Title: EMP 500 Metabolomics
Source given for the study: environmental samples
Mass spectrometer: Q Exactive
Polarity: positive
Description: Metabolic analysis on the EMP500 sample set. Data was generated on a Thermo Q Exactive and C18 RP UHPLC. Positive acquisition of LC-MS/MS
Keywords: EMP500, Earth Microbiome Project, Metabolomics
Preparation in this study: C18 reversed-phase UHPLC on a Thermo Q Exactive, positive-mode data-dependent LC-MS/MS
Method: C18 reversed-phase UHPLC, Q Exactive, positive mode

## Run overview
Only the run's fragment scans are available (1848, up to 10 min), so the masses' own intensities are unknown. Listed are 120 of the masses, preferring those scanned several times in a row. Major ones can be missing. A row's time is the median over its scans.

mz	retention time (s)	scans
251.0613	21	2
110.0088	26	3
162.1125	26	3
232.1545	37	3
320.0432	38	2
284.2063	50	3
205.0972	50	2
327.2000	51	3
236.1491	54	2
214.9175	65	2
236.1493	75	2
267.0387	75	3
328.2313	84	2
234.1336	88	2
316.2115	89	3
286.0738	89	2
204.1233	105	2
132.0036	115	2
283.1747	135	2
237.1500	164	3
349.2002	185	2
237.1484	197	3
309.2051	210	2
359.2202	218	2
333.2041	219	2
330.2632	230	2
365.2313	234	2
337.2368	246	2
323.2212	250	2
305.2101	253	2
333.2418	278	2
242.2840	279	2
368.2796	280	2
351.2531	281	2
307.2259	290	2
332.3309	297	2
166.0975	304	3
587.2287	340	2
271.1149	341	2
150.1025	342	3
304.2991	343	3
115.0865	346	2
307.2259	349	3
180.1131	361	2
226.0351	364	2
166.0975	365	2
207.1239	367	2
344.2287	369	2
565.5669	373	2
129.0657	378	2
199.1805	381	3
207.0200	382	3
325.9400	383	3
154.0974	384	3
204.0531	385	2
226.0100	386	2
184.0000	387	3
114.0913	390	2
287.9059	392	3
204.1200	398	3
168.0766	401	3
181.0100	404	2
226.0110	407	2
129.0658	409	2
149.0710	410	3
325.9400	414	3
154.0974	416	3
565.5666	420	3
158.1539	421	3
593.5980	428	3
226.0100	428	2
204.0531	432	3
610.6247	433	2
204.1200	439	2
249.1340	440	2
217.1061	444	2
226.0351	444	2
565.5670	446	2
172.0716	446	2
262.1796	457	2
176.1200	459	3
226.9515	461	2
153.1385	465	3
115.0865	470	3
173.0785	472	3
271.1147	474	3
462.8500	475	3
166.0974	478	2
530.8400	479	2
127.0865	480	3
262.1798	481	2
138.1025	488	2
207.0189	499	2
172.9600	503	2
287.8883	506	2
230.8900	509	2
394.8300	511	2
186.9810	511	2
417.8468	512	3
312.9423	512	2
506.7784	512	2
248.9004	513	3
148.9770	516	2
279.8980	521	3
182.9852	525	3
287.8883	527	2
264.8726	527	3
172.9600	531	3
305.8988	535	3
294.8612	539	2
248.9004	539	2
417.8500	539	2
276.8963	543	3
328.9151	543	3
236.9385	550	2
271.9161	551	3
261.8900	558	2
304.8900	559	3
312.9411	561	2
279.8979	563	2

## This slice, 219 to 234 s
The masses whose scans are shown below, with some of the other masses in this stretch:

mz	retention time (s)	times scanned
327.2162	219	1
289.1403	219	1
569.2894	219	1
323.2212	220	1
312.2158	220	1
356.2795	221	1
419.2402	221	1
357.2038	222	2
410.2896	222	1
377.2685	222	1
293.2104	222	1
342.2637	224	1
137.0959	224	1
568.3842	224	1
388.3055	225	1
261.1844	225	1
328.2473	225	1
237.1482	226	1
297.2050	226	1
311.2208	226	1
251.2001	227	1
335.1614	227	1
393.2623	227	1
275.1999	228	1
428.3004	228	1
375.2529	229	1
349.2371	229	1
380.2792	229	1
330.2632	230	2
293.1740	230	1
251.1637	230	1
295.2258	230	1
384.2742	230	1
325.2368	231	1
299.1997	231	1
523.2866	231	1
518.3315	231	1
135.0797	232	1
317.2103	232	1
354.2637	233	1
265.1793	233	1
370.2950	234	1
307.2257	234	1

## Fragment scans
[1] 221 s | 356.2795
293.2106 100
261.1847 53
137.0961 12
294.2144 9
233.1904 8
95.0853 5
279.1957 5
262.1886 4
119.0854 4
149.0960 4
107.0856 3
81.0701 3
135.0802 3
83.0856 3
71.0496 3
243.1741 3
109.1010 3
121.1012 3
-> Likely formula C20H34O4 ([M+NH4]+, ion C20H38NO4+).
Fragment ions:
293.2106 C18H29O3+
279.1957 C17H27O3+
261.1847 C17H25O2+
137.0961 C9H13O+
95.0853 C7H11+

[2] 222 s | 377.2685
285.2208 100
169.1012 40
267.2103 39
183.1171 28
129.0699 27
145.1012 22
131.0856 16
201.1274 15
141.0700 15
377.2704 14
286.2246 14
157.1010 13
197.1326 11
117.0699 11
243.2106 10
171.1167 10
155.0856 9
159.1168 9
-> Ion formula C23H37O4+; adduct and structure open.
Fragment ions:
377.2704 C23H37O4+ (precursor)
285.2208 C20H29O+ loss of C3H8O3
267.2103 C20H27+
243.2106 C18H27+
201.1274 C14H17O+
197.1326 C15H17+
183.1171 C14H15+
171.1167 C13H15+
169.1012 C13H13+
159.1168 C12H15+
157.1010 C12H13+
155.0856 C12H11+
145.1012 C11H13+
141.0700 C11H9+
131.0856 C10H11+
129.0699 C10H9+
117.0699 C9H9+

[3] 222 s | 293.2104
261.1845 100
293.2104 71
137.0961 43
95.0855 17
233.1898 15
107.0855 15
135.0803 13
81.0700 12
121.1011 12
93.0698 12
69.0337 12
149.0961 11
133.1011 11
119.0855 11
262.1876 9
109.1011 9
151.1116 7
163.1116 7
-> Ion formula C18H29O3+; adduct and structure open.
Fragment ions:
293.2104 C18H29O3+ (precursor)
261.1845 C17H25O2+ loss of CH4O
233.1898 C16H25O+ loss of C2H4O2
163.1116 C11H15O+
151.1116 C10H15O+
149.0961 C10H13O+
137.0961 C9H13O+
135.0803 C9H11O+
133.1011 C10H13+
121.1011 C9H13+
119.0855 C9H11+
109.1011 C8H13+
107.0855 C8H11+
95.0855 C7H11+
93.0698 C7H9+
81.0700 C6H9+
69.0337 C4H5O+

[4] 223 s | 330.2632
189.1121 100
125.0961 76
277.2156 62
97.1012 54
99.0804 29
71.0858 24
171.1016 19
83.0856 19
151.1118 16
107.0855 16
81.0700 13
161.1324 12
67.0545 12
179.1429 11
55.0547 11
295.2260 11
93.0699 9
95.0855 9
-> Likely formula C18H32O4 ([M+NH4]+, ion C18H36NO4+).
Fragment ions:
295.2260 C18H31O3+ loss of H2O + NH3
277.2156 C18H29O2+ loss of 2 H2O + NH3
189.1121 C9H17O4+
179.1429 C12H19O+
171.1016 C9H15O3+
161.1324 C12H17+
151.1118 C10H15O+
125.0961 C8H13O+
107.0855 C8H11+
99.0804 C6H11O+
97.1012 C7H13+
95.0855 C7H11+
93.0699 C7H9+
83.0856 C6H11+
81.0700 C6H9+
71.0858 C5H11+
67.0545 C5H7+
55.0547 C4H7+

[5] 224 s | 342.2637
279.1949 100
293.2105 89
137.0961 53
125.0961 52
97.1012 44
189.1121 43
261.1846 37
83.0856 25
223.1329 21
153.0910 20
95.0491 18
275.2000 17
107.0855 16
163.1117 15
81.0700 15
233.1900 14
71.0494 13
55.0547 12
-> Likely formula C19H32O4 ([M+NH4]+, ion C19H36NO4+).
Fragment ions:
293.2105 C18H29O3+
279.1949 C17H27O3+
275.2000 C18H27O2+
261.1846 C17H25O2+
233.1900 C16H25O+
189.1121 C9H17O4+
163.1117 C11H15O+
153.0910 C9H13O2+
137.0961 C9H13O+
125.0961 C8H13O+
107.0855 C8H11+
97.1012 C7H13+
95.0491 C6H7O+
83.0856 C6H11+
81.0700 C6H9+
71.0494 C4H7O+
55.0547 C4H7+

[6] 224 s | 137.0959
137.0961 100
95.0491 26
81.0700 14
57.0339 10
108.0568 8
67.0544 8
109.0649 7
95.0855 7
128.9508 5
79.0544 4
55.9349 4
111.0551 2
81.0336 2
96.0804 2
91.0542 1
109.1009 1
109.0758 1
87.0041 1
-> Ion formula C9H13O+; adduct and structure open.
Fragment ions:
137.0961 C9H13O+ (precursor)
109.1009 C8H13+ loss of CO
109.0649 C7H9O+ loss of C2H4
108.0568 C7H8O+•
95.0855 C7H11+ loss of C2H2O
95.0491 C6H7O+ loss of C3H6
91.0542 C7H7+ loss of C2H6O
81.0700 C6H9+ loss of C3H4O
81.0336 C5H5O+ loss of C4H8
79.0544 C6H7+ loss of C3H6O
67.0544 C5H7+ loss of C4H6O
57.0339 C3H5O+ loss of C6H8

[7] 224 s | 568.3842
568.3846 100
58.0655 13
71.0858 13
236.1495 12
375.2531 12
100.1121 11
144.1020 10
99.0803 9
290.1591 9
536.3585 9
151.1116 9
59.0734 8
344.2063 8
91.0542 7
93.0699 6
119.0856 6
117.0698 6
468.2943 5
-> Tentative formulas, best first: C31H54NO8+, score 0.52. If C31H54NO8+: fragments: 536.3585 C30H50NO7+, 468.2943 C25H42NO7+, 375.2531 C23H35O4+, 344.2063 C17H30NO6+, 290.1591 C13H24NO6+, 236.1495 C10H22NO5+, 151.1116 C10H15O+, 144.1020 C7H14NO2+, 119.0856 C9H11+, 117.0698 C9H9+, 100.1121 C6H14N+, 99.0803 C6H11O+, 93.0699 C7H9+, 91.0542 C7H7+, 71.0858 C5H11+, 58.0655 C3H8N+. Precursor loses CH4O to 536.3585.

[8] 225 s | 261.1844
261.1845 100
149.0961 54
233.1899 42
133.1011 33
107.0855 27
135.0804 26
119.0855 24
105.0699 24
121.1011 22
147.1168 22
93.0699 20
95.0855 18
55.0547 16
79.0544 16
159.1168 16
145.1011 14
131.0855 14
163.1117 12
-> Ion formula C17H25O2+; adduct and structure open.
Fragment ions:
261.1845 C17H25O2+ (precursor)
233.1899 C16H25O+ loss of CO
163.1117 C11H15O+ loss of C6H10O
159.1168 C12H15+
149.0961 C10H13O+
147.1168 C11H15+
145.1011 C11H13+
135.0804 C9H11O+
133.1011 C10H13+
131.0855 C10H11+
121.1011 C9H13+
119.0855 C9H11+
107.0855 C8H11+
105.0699 C8H9+
95.0855 C7H11+
93.0699 C7H9+
79.0544 C6H7+
55.0547 C4H7+

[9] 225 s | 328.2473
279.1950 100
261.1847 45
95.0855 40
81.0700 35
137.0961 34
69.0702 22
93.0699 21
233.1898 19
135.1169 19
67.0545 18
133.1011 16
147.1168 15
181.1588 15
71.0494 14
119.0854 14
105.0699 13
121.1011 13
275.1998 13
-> Likely formula C18H30O4 ([M+NH4]+, ion C18H34NO4+).
Fragment ions:
279.1950 C17H27O3+
275.1998 C18H27O2+ loss of 2 H2O + NH3
261.1847 C17H25O2+
233.1898 C16H25O+
181.1588 C12H21O+
147.1168 C11H15+
137.0961 C9H13O+
135.1169 C10H15+
133.1011 C10H13+
121.1011 C9H13+
119.0854 C9H11+
105.0699 C8H9+
95.0855 C7H11+
93.0699 C7H9+
81.0700 C6H9+
71.0494 C4H7O+
69.0702 C5H9+
67.0545 C5H7+

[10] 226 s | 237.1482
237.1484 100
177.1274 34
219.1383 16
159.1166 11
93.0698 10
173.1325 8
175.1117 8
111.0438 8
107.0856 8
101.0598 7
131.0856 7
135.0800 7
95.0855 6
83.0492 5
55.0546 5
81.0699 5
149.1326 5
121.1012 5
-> Level 3: related to the [M+H-H2O]+ ion of 7-methylidene-10-oxo-4-propan-2-ylundec-5-enoic acid, C=C(C=CC(CCC(=O)O)C(C)C)CCC(C)=O, with +O -CH2 (+1.9793 Da). (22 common, 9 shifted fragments) Ion formula C14H21O3+. The link is tentative.
Fragment ions:
237.1484 C14H21O3+ (precursor)
219.1383 C14H19O2+ loss of H2O
177.1274 C12H17O+ loss of C2H4O2
175.1117 C12H15O+ loss of C2H6O2
173.1325 C13H17+ loss of CH2O2 + H2O
159.1166 C12H15+ loss of C2H6O3
135.0800 C9H11O+
131.0856 C10H11+
121.1012 C9H13+
111.0438 C6H7O2+
107.0856 C8H11+
101.0598 C5H9O2+
95.0855 C7H11+
93.0698 C7H9+
83.0492 C5H7O+
81.0699 C6H9+
55.0546 C4H7+

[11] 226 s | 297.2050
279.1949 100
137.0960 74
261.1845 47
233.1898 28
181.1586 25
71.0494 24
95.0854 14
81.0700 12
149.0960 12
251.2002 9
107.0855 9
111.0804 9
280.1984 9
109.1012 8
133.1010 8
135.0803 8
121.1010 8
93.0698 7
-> Ion formula C17H29O4+; adduct and structure open.
Fragment ions:
279.1949 C17H27O3+ loss of H2O
261.1845 C17H25O2+ loss of 2 H2O
251.2002 C16H27O2+ loss of CH2O2
233.1898 C16H25O+ loss of CH2O2 + H2O
181.1586 C12H21O+
149.0960 C10H13O+
137.0960 C9H13O+
135.0803 C9H11O+
133.1010 C10H13+
121.1010 C9H13+
111.0804 C7H11O+
109.1012 C8H13+
107.0855 C8H11+
95.0854 C7H11+
93.0698 C7H9+
81.0700 C6H9+
71.0494 C4H7O+

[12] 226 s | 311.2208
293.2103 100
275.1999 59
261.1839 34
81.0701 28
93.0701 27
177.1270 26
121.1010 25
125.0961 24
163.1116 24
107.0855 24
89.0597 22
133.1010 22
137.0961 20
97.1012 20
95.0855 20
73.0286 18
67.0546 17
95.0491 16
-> Appears at about the same time as scan 9, and together they fit one molecule, C18H30O4, as [M+NH4]+ there and [M+H]+ here. So this ion is probably C18H31O4+.
Fragment ions:
293.2103 C18H29O3+ loss of H2O
275.1999 C18H27O2+ loss of 2 H2O
261.1839 C17H25O2+
177.1270 C12H17O+
163.1116 C11H15O+
137.0961 C9H13O+
133.1010 C10H13+
125.0961 C8H13O+
121.1010 C9H13+
107.0855 C8H11+
97.1012 C7H13+
95.0855 C7H11+
95.0491 C6H7O+
93.0701 C7H9+
81.0701 C6H9+
73.0286 C3H5O2+
67.0546 C5H7+

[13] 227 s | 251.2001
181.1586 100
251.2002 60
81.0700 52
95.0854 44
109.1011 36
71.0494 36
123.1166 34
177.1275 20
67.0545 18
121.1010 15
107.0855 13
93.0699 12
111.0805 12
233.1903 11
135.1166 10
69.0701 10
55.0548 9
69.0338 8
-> Ion formula C16H27O2+; adduct and structure open.
Fragment ions:
251.2002 C16H27O2+ (precursor)
233.1903 C16H25O+ loss of H2O
181.1586 C12H21O+ loss of C4H6O
177.1275 C12H17O+ loss of C4H10O
135.1166 C10H15+
123.1166 C9H15+
121.1010 C9H13+
111.0805 C7H11O+
109.1011 C8H13+
107.0855 C8H11+
95.0854 C7H11+
93.0699 C7H9+
81.0700 C6H9+
71.0494 C4H7O+
69.0701 C5H9+
69.0338 C4H5O+
67.0545 C5H7+
55.0548 C4H7+

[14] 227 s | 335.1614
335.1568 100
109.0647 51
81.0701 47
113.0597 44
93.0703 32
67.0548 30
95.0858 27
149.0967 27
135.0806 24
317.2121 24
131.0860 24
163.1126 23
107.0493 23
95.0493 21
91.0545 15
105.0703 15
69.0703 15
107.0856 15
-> Tentative formulas, best first: C15H28O6P+, score 0.14. Low-mass fragments fit 163.1126 C11H15O+, 149.0967 C10H13O+, 131.0860 C10H11+, 107.0856 C8H11+, 105.0703 C8H9+, 95.0858 C7H11+, 93.0703 C7H9+, 91.0545 C7H7+, 81.0701 C6H9+, 69.0703 C5H9+, 67.0548 C5H7+. Often a marker: 91.0545 (benzyl or tropylium); isomers are possible.

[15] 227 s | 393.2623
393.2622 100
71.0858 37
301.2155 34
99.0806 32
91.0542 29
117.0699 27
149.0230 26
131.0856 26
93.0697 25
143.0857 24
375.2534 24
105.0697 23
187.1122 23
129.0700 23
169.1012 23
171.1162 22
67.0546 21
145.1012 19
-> A weak lead: MG 20:5;O, C23H36O5, [M+H]+.
Fragment ions:
393.2622 C23H37O5+ (precursor)
375.2534 C23H35O4+ loss of H2O
301.2155 C20H29O2+ loss of C3H8O3
187.1122 C13H15O+
171.1162 C13H15+
169.1012 C13H13+
149.0230 C8H5O3+
145.1012 C11H13+
143.0857 C11H11+
131.0856 C10H11+
129.0700 C10H9+
117.0699 C9H9+
105.0697 C8H9+
99.0806 C6H11O+
93.0697 C7H9+
91.0542 C7H7+
71.0858 C5H11+
67.0546 C5H7+

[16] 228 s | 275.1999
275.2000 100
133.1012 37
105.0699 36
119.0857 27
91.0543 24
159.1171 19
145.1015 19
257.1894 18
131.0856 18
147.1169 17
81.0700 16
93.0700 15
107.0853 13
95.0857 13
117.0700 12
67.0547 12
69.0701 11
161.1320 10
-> Elutes with scan 9, and the two masses fit one molecule, C18H30O4, as [M+NH4]+ there and [M+H-2H2O]+ here. So this ion is probably C18H27O2+.
Fragment ions:
275.2000 C18H27O2+ (precursor)
257.1894 C18H25O+ loss of H2O
161.1320 C12H17+
159.1171 C12H15+
147.1169 C11H15+
145.1015 C11H13+
133.1012 C10H13+
131.0856 C10H11+
119.0857 C9H11+
117.0700 C9H9+
107.0853 C8H11+
105.0699 C8H9+
95.0857 C7H11+
93.0700 C7H9+
91.0543 C7H7+
81.0700 C6H9+
69.0701 C5H9+
67.0547 C5H7+

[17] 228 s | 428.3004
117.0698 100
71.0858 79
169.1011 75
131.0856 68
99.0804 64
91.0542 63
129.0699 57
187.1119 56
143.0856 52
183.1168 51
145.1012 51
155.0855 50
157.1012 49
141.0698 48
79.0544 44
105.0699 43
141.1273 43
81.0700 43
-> Likely formula C23H38O6 ([M+NH4]+, ion C23H42NO6+).
Fragment ions:
187.1119 C13H15O+
183.1168 C14H15+
169.1011 C13H13+
157.1012 C12H13+
155.0855 C12H11+
145.1012 C11H13+
143.0856 C11H11+
141.1273 C9H17O+
141.0698 C11H9+
131.0856 C10H11+
129.0699 C10H9+
117.0698 C9H9+
105.0699 C8H9+
99.0804 C6H11O+
91.0542 C7H7+
81.0700 C6H9+
79.0544 C6H7+
71.0858 C5H11+

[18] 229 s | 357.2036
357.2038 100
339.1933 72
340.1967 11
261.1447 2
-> Tentative composition C20H30NaO4+.
Fragment ions:
357.2038 C20H30NaO4+ (precursor)
339.1933 C20H28NaO3+ loss of H2O

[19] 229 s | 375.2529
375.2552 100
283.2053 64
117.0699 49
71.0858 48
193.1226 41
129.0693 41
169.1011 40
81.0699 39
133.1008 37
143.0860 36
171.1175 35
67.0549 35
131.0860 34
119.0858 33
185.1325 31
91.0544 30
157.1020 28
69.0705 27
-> Appears at about the same time as scan 15, and together they fit one molecule, C23H36O5, as [M+H]+ there and [M+H-H2O]+ here. That would make the ion C23H35O4+.
Fragment ions:
375.2552 C23H35O4+ (precursor)
283.2053 C20H27O+ loss of C3H8O3
193.1226 C12H17O2+
185.1325 C14H17+
171.1175 C13H15+
169.1011 C13H13+
157.1020 C12H13+
143.0860 C11H11+
133.1008 C10H13+
131.0860 C10H11+
129.0693 C10H9+
119.0858 C9H11+
117.0699 C9H9+
91.0544 C7H7+
81.0699 C6H9+
71.0858 C5H11+
69.0705 C5H9+
67.0549 C5H7+

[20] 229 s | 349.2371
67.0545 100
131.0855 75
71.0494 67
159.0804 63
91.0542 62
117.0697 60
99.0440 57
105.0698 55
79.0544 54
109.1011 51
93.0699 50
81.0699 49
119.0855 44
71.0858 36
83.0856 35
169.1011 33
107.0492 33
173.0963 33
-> Ion formula C21H33O4+; adduct and structure open.
Fragment ions:
173.0963 C12H13O+
169.1011 C13H13+
159.0804 C11H11O+
131.0855 C10H11+
119.0855 C9H11+
117.0697 C9H9+
109.1011 C8H13+
107.0492 C7H7O+
105.0698 C8H9+
99.0440 C5H7O2+
93.0699 C7H9+
91.0542 C7H7+
83.0856 C6H11+
81.0699 C6H9+
79.0544 C6H7+
71.0858 C5H11+
71.0494 C4H7O+
67.0545 C5H7+

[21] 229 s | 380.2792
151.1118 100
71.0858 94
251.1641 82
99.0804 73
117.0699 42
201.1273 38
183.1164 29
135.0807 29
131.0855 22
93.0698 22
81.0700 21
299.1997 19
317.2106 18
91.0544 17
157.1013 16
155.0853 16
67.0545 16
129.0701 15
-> Likely formula C22H34O4 ([M+NH4]+, ion C22H38NO4+).
Fragment ions:
317.2106 C20H29O3+
299.1997 C20H27O2+
251.1641 C15H23O3+
201.1273 C14H17O+
183.1164 C14H15+
157.1013 C12H13+
155.0853 C12H11+
151.1118 C10H15O+
135.0807 C9H11O+
131.0855 C10H11+
129.0701 C10H9+
117.0699 C9H9+
99.0804 C6H11O+
93.0698 C7H9+
91.0544 C7H7+
81.0700 C6H9+
71.0858 C5H11+
67.0545 C5H7+

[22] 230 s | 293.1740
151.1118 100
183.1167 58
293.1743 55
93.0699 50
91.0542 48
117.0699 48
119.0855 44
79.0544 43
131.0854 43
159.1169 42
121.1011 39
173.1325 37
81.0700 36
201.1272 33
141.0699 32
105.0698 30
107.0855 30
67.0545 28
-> Ion formula C17H25O4+; adduct and structure open.
Fragment ions:
293.1743 C17H25O4+ (precursor)
201.1272 C14H17O+ loss of C3H8O3
183.1167 C14H15+
173.1325 C13H17+
159.1169 C12H15+
151.1118 C10H15O+
141.0699 C11H9+
131.0854 C10H11+
121.1011 C9H13+
119.0855 C9H11+
117.0699 C9H9+
107.0855 C8H11+
105.0698 C8H9+
93.0699 C7H9+
91.0542 C7H7+
81.0700 C6H9+
79.0544 C6H7+
67.0545 C5H7+

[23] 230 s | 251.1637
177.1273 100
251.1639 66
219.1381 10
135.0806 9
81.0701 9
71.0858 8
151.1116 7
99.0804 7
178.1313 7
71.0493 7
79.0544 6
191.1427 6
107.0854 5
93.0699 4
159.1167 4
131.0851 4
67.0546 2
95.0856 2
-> Ion formula C15H23O3+; adduct and structure open.
Fragment ions:
251.1639 C15H23O3+ (precursor)
219.1381 C14H19O2+ loss of CH4O
191.1427 C13H19O+ loss of C2H4O2
177.1273 C12H17O+ loss of C3H6O2
159.1167 C12H15+ loss of C3H8O3
151.1116 C10H15O+
135.0806 C9H11O+
131.0851 C10H11+
107.0854 C8H11+
99.0804 C6H11O+
93.0699 C7H9+
81.0701 C6H9+
79.0544 C6H7+
71.0858 C5H11+
71.0493 C4H7O+

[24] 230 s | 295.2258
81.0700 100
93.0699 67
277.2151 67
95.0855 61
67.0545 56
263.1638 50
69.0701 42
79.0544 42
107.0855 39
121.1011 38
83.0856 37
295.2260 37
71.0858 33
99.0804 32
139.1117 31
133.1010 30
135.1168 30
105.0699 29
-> Elutes with scan 4, and together they fit one molecule, C18H32O4, as [M+NH4]+ there and [M+H-H2O]+ here. So this ion is probably C18H31O3+.
Fragment ions:
295.2260 C18H31O3+ (precursor)
277.2151 C18H29O2+ loss of H2O
139.1117 C9H15O+
135.1168 C10H15+
133.1010 C10H13+
121.1011 C9H13+
107.0855 C8H11+
105.0699 C8H9+
99.0804 C6H11O+
95.0855 C7H11+
93.0699 C7H9+
83.0856 C6H11+
81.0700 C6H9+
79.0544 C6H7+
71.0858 C5H11+
69.0701 C5H9+
67.0545 C5H7+

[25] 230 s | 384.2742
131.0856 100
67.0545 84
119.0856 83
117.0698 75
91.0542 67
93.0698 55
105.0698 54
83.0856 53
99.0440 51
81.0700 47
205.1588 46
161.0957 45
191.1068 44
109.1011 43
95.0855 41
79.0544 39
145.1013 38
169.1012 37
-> Likely formula C21H34O5 ([M+NH4]+, ion C21H38NO5+).
Fragment ions:
205.1588 C14H21O+
191.1068 C12H15O2+
169.1012 C13H13+
161.0957 C11H13O+
145.1013 C11H13+
131.0856 C10H11+
119.0856 C9H11+
117.0698 C9H9+
109.1011 C8H13+
105.0698 C8H9+
99.0440 C5H7O2+
95.0855 C7H11+
93.0698 C7H9+
91.0542 C7H7+
83.0856 C6H11+
81.0700 C6H9+
79.0544 C6H7+
67.0545 C5H7+

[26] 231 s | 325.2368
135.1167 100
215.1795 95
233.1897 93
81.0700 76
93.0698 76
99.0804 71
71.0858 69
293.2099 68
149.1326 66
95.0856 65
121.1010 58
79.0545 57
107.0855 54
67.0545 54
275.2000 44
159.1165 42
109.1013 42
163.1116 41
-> Probably MG 16:3, C19H32O4, as [M+H]+.
Fragment ions:
293.2099 C18H29O3+ loss of CH4O
275.2000 C18H27O2+
233.1897 C16H25O+ loss of C3H8O3
215.1795 C16H23+
163.1116 C11H15O+
159.1165 C12H15+
149.1326 C11H17+
135.1167 C10H15+
121.1010 C9H13+
109.1013 C8H13+
107.0855 C8H11+
99.0804 C6H11O+
95.0856 C7H11+
93.0698 C7H9+
81.0700 C6H9+
79.0545 C6H7+
71.0858 C5H11+
67.0545 C5H7+

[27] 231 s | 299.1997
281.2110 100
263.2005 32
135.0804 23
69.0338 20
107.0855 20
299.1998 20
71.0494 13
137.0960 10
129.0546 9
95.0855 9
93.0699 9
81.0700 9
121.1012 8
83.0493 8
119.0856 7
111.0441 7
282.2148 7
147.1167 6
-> Tentative composition C20H27O2+.

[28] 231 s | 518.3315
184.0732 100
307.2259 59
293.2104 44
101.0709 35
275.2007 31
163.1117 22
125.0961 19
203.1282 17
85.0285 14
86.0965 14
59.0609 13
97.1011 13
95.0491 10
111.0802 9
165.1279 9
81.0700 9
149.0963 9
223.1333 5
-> Low-mass fragments fit 165.1279 C11H17O+, 101.0709 C4H9N2O+, 97.1011 C7H13+, 86.0965 C5H12N+, 85.0285 C4H5O2+, 81.0700 C6H9+, 59.0609 C2H7N2+.

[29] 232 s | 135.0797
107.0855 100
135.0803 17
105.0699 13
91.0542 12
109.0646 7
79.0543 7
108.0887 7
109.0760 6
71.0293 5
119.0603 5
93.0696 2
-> Likely formula C9H10O ([M+H]+, ion C9H11O+).
Fragment ions:
135.0803 C9H11O+ (precursor)
109.0646 C7H9O+ loss of C2H2
107.0855 C8H11+ loss of CO
105.0699 C8H9+ loss of CH2O
91.0542 C7H7+ loss of C2H4O
79.0543 C6H7+ loss of C3H4O
Structure candidates for C9H10O [M+H]+, most likely first:
0.15 3,4-Dimethylbenzaldehyde, Cc1ccc(C=O)cc1C
0.07 2,4-Dimethylbenzaldehyde, Cc1ccc(C=O)c(C)c1
0.04 3,5-Dimethylbenzaldehyde, Cc1cc(C)cc(C=O)c1
0.74 other

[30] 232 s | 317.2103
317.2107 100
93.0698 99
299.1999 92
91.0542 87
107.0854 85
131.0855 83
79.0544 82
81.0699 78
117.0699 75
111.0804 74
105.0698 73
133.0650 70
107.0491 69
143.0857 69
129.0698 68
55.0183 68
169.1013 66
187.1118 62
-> Tentative composition C18H30NaO3+. Another ion of the same compound would help confirm this.
Fragment ions:
317.2107 C18H30NaO3+ (precursor)
299.1999 C18H28NaO2+ loss of H2O
169.1013 C13H13+
143.0857 C11H11+
133.0650 C9H9O+
131.0855 C10H11+
129.0698 C10H9+
117.0699 C9H9+
111.0804 C7H11O+
107.0854 C8H11+
107.0491 C7H7O+
105.0698 C8H9+
93.0698 C7H9+
91.0542 C7H7+
81.0699 C6H9+
79.0544 C6H7+
55.0183 C3H3O+

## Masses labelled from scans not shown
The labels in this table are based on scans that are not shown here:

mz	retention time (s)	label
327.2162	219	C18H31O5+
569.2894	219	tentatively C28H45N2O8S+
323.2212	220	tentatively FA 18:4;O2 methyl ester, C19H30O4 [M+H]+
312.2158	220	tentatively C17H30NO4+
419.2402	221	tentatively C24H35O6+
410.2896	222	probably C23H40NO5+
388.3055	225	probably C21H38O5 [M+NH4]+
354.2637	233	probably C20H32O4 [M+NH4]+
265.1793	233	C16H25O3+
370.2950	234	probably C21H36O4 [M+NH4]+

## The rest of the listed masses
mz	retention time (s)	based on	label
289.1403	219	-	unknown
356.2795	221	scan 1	probably C20H34O4 [M+NH4]+
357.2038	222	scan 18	tentatively C20H30NaO4+
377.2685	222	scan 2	C23H37O4+
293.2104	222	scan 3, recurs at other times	C18H29O3+ (perhaps background, or a peak's tail)
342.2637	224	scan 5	probably C19H32O4 [M+NH4]+
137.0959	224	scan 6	C9H13O+
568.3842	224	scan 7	unknown
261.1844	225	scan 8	C17H25O2+
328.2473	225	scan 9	probably C18H30O4 [M+NH4]+
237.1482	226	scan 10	C14H21O3+
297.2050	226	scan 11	C17H29O4+
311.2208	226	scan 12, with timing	probably [M+H]+ of the molecule that gives 328.2473 (C18H30O4)
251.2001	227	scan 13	C16H27O2+
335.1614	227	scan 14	unknown
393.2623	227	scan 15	tentatively MG 20:5;O, C23H36O5 [M+H]+
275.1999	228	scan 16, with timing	probably [M+H-2H2O]+ of the molecule that gives 328.2473 (C18H30O4)
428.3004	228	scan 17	probably C23H38O6 [M+NH4]+
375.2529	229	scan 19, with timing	probably [M+H-H2O]+ of the molecule that gives 393.2623 (tentatively MG 20:5;O)
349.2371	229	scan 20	C21H33O4+
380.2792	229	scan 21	probably C22H34O4 [M+NH4]+
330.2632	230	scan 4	probably C18H32O4 [M+NH4]+
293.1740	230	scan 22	C17H25O4+
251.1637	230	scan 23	C15H23O3+
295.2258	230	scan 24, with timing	probably [M+H-H2O]+ of the molecule that gives 330.2632 (C18H32O4)
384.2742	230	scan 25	probably C21H34O5 [M+NH4]+
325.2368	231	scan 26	likely MG 16:3, C19H32O4 [M+H]+
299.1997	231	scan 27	tentatively C20H27O2+
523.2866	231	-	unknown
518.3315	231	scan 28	unknown
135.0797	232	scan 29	probably C9H10O [M+H]+
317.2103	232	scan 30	tentatively C18H30NaO3+
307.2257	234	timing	probably [M+H-H2O]+ of the molecule that gives 325.2368 (likely MG 16:3)

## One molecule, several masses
- At 225 s, 3 masses probably come from one molecule, C18H30O4: 328.2473 [M+NH4]+, 311.2208 [M+H]+ and 275.1999 [M+H-2H2O]+.
- At 227 s, 2 masses probably come from one molecule, tentatively MG 20:5;O (C23H36O5): 393.2623 [M+H]+ and 375.2529 [M+H-H2O]+.
- At 230 s, 2 masses probably come from one molecule, C18H32O4: 330.2632 [M+NH4]+ and 295.2258 [M+H-H2O]+.
- At 231 s, 2 masses probably come from one molecule, likely MG 16:3 (C19H32O4): 325.2368 [M+H]+ and 307.2257 [M+H-H2O]+.